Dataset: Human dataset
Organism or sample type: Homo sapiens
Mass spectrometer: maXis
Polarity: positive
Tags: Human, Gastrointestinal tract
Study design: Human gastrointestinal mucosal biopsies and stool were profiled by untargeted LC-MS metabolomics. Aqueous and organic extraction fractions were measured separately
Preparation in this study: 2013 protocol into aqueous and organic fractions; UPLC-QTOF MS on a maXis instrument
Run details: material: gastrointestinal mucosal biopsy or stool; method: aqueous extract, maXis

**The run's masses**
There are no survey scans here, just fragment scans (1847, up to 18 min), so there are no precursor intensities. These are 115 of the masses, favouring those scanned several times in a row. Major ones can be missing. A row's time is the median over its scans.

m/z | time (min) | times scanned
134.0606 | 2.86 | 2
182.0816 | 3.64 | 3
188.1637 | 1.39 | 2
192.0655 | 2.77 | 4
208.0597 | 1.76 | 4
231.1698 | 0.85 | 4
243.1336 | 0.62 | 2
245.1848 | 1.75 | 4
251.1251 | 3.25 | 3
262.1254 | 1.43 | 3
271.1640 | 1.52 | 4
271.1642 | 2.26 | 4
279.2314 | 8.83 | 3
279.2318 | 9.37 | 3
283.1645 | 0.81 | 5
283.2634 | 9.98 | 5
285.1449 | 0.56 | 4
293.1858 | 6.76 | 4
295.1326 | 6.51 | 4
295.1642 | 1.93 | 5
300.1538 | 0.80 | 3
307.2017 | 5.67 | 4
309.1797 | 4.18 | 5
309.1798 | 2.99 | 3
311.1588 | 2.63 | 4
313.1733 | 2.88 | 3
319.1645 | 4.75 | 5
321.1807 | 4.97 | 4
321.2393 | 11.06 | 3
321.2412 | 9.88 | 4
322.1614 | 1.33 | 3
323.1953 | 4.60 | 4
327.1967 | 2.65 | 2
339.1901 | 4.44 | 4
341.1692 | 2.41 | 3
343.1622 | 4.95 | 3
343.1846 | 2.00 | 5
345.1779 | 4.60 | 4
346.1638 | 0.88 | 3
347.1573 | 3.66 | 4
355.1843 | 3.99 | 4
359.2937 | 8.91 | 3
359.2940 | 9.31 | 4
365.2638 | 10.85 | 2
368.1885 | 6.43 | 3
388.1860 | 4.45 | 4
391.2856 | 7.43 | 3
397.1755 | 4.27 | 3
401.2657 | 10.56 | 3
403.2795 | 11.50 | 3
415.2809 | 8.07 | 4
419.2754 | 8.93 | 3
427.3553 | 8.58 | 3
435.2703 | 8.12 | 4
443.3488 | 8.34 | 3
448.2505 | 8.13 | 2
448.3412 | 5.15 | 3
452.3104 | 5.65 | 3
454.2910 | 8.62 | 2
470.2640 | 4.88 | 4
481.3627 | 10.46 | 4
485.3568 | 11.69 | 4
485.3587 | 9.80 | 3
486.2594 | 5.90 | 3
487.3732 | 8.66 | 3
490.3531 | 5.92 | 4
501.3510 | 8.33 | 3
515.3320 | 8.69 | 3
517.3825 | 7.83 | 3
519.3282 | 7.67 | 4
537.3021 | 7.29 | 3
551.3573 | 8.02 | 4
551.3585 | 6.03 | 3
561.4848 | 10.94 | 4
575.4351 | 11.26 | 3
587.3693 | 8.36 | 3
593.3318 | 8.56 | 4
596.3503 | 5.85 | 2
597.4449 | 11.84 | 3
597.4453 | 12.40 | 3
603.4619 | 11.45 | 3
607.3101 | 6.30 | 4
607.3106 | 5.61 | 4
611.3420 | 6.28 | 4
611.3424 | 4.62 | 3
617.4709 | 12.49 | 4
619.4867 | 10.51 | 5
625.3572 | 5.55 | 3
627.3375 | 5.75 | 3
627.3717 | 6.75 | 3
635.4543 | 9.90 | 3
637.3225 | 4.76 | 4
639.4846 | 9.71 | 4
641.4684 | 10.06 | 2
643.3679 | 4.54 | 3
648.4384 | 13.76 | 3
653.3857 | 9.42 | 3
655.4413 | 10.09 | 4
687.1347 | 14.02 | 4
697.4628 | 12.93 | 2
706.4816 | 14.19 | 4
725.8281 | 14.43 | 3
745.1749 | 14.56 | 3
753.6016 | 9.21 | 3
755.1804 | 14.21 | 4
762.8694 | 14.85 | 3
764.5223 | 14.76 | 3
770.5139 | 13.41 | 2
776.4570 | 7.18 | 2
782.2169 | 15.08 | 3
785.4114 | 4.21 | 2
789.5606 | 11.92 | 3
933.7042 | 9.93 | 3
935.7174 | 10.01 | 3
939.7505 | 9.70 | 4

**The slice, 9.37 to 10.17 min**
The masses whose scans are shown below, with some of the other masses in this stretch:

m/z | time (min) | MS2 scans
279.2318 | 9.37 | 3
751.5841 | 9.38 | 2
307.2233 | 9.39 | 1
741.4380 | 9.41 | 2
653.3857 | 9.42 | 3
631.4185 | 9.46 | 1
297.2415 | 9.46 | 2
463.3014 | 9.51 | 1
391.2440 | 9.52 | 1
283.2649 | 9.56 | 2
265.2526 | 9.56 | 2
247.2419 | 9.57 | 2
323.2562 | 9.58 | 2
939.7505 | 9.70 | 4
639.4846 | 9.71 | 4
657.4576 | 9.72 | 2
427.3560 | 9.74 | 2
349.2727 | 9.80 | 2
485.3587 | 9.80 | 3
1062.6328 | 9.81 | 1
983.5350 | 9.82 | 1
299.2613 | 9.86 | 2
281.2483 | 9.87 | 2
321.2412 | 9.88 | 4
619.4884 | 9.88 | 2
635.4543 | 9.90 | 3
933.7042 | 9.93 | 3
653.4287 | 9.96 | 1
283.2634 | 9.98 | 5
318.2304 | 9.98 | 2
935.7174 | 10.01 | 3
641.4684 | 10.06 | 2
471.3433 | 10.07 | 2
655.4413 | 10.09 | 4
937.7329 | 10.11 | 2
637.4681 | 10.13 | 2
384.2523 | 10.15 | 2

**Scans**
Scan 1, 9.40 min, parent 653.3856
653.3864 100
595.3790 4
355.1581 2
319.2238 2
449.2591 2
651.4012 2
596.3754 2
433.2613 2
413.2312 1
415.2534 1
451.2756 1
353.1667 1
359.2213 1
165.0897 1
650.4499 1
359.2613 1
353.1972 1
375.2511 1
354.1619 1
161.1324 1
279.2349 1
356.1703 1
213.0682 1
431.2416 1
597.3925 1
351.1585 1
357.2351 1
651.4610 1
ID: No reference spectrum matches. Formula: undetermined. Small ions: 161.1324 C12H17+.

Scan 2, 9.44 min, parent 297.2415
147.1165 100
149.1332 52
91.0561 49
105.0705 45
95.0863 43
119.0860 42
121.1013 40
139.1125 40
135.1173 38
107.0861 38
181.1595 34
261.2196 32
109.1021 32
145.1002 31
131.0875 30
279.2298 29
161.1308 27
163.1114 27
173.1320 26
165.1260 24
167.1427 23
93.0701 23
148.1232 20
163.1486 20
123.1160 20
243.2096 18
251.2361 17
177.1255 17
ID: Ion formula C18H33O3+; adduct and structure open. (p = 1.00)

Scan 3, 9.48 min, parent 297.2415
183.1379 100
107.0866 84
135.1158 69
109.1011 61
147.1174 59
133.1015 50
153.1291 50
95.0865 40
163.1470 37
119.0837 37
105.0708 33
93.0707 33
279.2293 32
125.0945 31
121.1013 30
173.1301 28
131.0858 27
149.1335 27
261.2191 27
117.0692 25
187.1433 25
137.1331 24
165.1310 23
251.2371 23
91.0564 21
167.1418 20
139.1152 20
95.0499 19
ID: Ion formula C18H33O3+; adduct and structure open. (p = 1.00)

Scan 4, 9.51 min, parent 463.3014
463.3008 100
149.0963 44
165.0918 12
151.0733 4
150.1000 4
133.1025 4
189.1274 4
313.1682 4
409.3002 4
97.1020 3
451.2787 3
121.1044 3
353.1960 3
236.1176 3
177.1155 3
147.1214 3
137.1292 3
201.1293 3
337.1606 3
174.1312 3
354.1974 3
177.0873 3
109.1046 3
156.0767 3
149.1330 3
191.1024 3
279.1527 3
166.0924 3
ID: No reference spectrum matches. Formula: undetermined. Small ions: 149.1330 C11H17+, 97.1020 C7H13+.

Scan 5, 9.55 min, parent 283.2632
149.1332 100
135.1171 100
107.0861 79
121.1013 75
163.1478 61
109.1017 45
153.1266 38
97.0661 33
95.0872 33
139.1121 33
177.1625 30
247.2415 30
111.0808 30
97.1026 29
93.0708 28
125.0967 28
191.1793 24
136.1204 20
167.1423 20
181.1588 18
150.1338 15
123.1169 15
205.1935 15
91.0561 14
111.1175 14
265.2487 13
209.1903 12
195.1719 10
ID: Ion formula C18H35O2+; adduct and structure open. (p = 1.00)

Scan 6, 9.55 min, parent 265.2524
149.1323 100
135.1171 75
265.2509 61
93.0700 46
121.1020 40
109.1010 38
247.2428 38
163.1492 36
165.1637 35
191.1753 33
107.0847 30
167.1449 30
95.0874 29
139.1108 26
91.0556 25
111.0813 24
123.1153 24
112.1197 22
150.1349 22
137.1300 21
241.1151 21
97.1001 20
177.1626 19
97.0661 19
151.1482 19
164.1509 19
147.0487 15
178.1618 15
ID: Tentative composition C18H33O+. (p = 0.80)

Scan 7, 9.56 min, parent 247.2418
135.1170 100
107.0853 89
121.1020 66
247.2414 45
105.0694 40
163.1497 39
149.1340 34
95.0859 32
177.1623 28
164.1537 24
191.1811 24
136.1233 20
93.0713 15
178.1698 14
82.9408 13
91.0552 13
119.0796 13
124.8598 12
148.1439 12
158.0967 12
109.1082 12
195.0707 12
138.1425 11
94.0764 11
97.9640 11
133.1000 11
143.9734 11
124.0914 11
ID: Ion formula C18H31+; adduct and structure open. Another ion of the same compound would help confirm this.

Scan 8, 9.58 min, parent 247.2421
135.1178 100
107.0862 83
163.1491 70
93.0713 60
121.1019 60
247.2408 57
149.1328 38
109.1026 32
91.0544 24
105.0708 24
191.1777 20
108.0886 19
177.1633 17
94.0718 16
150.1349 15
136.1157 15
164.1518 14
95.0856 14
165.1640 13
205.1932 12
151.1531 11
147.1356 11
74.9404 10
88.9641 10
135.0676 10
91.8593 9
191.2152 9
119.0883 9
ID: Ion formula C18H31+; adduct and structure open. (p = 1.00)

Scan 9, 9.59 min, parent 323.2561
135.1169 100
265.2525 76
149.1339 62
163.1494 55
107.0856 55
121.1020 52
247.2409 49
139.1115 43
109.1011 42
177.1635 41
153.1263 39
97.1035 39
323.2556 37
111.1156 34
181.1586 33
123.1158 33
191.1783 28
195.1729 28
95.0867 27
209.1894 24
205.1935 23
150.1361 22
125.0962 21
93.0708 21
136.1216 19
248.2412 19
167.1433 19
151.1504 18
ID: Tentative composition C18H36NaO3+. (p = 0.75).
Ranked candidates for C18H36O3 [M+Na]+:
- 24% 18-hydroxyoctadecanoic acid, O=C(O)CCCCCCCCCCCCCCCCCO
- 11% 10(S)-Hydroxyoctadecanoic acid, CCCCCCCCC(O)CCCCCCCCC(=O)O
- 4% 9-hydroxy-octadecanoate, CCCCCCCCCC(O)CCCCCCCC(=O)O
- 4% 11-Hydroxystearic acid, CCCCCCCC(O)CCCCCCCCCC(=O)O
- 57% none of these

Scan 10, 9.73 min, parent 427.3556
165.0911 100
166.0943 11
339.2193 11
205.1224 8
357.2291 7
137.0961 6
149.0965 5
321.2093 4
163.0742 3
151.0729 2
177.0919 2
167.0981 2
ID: Likely formula C29H46O2 ([M+H]+, ion C29H47O2+). (p = 0.73). Class: Prenol lipids.
Ranked candidates for C29H46O2 [M+H]+:
- 44% CC(C)=CCCC(C)=CCCC(C)CCCC1(C)CCc2c(C)c(O)c(C)c(C)c2O1
- 8% CC(C)=CCCC(C)=CCCC(C)=CCCC(C)CCc1c(C)c(O)c(C)c(C)c1O
- 48% none of these

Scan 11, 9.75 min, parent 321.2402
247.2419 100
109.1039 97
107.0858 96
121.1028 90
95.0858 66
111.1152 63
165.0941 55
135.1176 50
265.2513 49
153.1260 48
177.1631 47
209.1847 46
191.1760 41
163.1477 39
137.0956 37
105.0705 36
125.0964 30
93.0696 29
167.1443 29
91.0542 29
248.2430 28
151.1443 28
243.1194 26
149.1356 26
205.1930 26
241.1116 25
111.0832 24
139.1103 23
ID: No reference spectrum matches. Formula: undetermined. Precursor loses C2H2O3 to 247.2419. Small ions: 167.1443 C11H19O+, 107.0858 C8H11+, 105.0705 C8H9+, 95.0858 C7H11+, 93.0696 C7H9+.

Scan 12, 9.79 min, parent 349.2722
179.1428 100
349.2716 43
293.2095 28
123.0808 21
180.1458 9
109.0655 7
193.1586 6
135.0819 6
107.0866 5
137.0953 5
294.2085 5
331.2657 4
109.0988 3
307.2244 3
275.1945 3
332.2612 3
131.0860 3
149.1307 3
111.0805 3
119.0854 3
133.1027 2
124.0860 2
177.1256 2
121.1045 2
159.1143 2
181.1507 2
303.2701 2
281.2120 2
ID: Tentative composition C22H37O3+. (p = 0.77)

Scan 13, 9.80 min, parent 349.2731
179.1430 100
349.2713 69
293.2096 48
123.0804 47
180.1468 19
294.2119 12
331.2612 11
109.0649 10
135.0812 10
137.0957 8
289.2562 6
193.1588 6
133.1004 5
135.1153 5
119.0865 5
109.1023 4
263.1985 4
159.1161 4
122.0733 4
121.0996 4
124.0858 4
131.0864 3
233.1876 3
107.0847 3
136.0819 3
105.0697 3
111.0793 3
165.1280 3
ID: Ion formula C22H37O3+; adduct and structure open. (p = 0.99)

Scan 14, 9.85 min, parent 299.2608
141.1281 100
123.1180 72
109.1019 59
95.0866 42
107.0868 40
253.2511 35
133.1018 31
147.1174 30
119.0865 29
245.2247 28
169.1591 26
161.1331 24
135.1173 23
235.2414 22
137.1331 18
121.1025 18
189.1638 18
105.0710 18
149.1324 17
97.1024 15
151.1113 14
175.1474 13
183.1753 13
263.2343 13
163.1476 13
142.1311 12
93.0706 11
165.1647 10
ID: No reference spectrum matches. Formula: undetermined. Small ions: 141.1281 C9H17O+, 137.1331 C10H17+, 123.1180 C9H15+, 109.1019 C8H13+, 95.0866 C7H11+.

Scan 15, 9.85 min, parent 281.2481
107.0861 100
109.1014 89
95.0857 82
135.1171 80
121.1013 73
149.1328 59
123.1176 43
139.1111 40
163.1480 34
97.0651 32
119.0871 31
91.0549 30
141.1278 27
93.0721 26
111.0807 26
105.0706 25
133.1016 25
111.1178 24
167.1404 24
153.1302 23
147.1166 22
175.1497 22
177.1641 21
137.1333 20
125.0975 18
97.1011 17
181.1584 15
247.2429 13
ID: Tentative composition C18H33O2+. (p = 0.76)

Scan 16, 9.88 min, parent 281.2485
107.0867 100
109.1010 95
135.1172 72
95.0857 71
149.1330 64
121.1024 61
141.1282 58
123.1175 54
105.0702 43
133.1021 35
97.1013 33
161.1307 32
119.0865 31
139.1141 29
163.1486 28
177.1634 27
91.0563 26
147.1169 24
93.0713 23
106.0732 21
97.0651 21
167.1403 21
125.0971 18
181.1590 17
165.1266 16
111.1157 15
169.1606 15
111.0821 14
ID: Tentative composition C18H33O2+. (p = 0.76)

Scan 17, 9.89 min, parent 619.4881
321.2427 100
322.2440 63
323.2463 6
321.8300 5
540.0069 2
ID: Tentative composition C36H68NaO6+. (p = 0.82)

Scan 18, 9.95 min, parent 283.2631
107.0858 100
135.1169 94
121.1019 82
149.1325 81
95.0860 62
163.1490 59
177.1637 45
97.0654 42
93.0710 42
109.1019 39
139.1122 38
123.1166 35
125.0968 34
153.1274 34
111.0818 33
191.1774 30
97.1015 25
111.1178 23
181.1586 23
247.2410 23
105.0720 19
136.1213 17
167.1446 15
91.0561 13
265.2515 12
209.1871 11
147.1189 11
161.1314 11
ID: Likely formula C18H34O2 ([M+H]+, ion C18H35O2+). (p = 0.92)

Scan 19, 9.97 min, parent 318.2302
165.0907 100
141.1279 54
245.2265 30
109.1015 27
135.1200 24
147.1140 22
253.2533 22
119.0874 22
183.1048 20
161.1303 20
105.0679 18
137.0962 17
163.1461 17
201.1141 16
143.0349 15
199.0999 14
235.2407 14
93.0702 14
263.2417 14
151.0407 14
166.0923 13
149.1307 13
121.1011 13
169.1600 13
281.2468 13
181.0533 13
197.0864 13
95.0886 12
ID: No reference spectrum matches. Formula: undetermined. Small ions: 169.1600 C11H21O+, 109.1015 C8H13+, 93.0702 C7H9+.

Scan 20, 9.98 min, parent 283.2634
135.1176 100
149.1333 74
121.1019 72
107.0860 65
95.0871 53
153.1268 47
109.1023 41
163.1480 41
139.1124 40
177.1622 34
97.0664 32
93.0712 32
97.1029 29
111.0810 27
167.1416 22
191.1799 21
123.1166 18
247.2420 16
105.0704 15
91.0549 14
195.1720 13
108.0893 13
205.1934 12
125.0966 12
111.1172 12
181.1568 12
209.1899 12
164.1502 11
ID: Likely formula C18H34O2 ([M+H]+, ion C18H35O2+). (p = 0.91)

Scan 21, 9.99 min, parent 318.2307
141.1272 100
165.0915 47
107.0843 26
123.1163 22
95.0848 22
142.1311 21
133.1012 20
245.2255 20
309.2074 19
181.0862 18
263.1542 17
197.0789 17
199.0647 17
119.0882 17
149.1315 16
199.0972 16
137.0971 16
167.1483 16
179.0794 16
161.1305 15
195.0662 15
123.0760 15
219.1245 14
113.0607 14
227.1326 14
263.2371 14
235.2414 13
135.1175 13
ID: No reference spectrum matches. Formula: undetermined. Small ions: 113.0607 C6H9O2+.

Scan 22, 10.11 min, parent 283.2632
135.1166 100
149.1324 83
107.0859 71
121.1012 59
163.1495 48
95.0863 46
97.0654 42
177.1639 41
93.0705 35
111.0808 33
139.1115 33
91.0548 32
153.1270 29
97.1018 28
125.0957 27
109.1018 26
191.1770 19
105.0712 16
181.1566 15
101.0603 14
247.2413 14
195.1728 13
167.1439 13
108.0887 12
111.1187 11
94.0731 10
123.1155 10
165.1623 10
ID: Likely formula C18H34O2 ([M+H]+, ion C18H35O2+). (p = 0.90)

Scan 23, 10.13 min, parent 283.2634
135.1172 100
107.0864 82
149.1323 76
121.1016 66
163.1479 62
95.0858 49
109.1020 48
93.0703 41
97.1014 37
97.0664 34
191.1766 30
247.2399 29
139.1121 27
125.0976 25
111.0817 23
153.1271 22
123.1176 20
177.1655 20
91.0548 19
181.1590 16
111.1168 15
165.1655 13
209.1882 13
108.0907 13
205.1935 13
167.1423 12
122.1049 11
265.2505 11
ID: Likely formula C18H34O2 ([M+H]+, ion C18H35O2+). (p = 0.91)

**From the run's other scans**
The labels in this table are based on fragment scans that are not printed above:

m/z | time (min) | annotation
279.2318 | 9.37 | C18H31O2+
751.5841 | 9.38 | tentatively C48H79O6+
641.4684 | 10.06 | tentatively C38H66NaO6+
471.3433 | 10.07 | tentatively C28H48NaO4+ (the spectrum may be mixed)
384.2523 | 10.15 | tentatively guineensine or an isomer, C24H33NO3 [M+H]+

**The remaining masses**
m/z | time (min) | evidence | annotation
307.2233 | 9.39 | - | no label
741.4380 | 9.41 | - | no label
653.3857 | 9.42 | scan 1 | no label
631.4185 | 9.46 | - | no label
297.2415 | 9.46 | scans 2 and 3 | C18H33O3+
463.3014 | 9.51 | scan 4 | no label
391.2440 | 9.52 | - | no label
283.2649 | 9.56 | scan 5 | C18H35O2+
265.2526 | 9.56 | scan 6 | tentatively C18H33O+
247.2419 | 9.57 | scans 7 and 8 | probably C18H31+
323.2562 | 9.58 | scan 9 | tentatively C18H36NaO3+
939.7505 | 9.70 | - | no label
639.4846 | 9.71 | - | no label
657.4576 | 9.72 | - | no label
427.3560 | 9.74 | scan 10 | probably C29H46O2 [M+H]+
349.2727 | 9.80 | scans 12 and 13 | tentatively C22H37O3+
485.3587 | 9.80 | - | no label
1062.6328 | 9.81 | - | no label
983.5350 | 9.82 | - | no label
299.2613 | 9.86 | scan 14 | no label
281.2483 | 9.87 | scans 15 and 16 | tentatively C18H33O2+
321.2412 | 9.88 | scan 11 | no label
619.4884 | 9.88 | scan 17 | tentatively C36H68NaO6+
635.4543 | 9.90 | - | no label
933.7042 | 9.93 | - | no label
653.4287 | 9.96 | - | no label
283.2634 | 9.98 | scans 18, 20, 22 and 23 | probably C18H34O2 [M+H]+
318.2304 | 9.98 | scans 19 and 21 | no label
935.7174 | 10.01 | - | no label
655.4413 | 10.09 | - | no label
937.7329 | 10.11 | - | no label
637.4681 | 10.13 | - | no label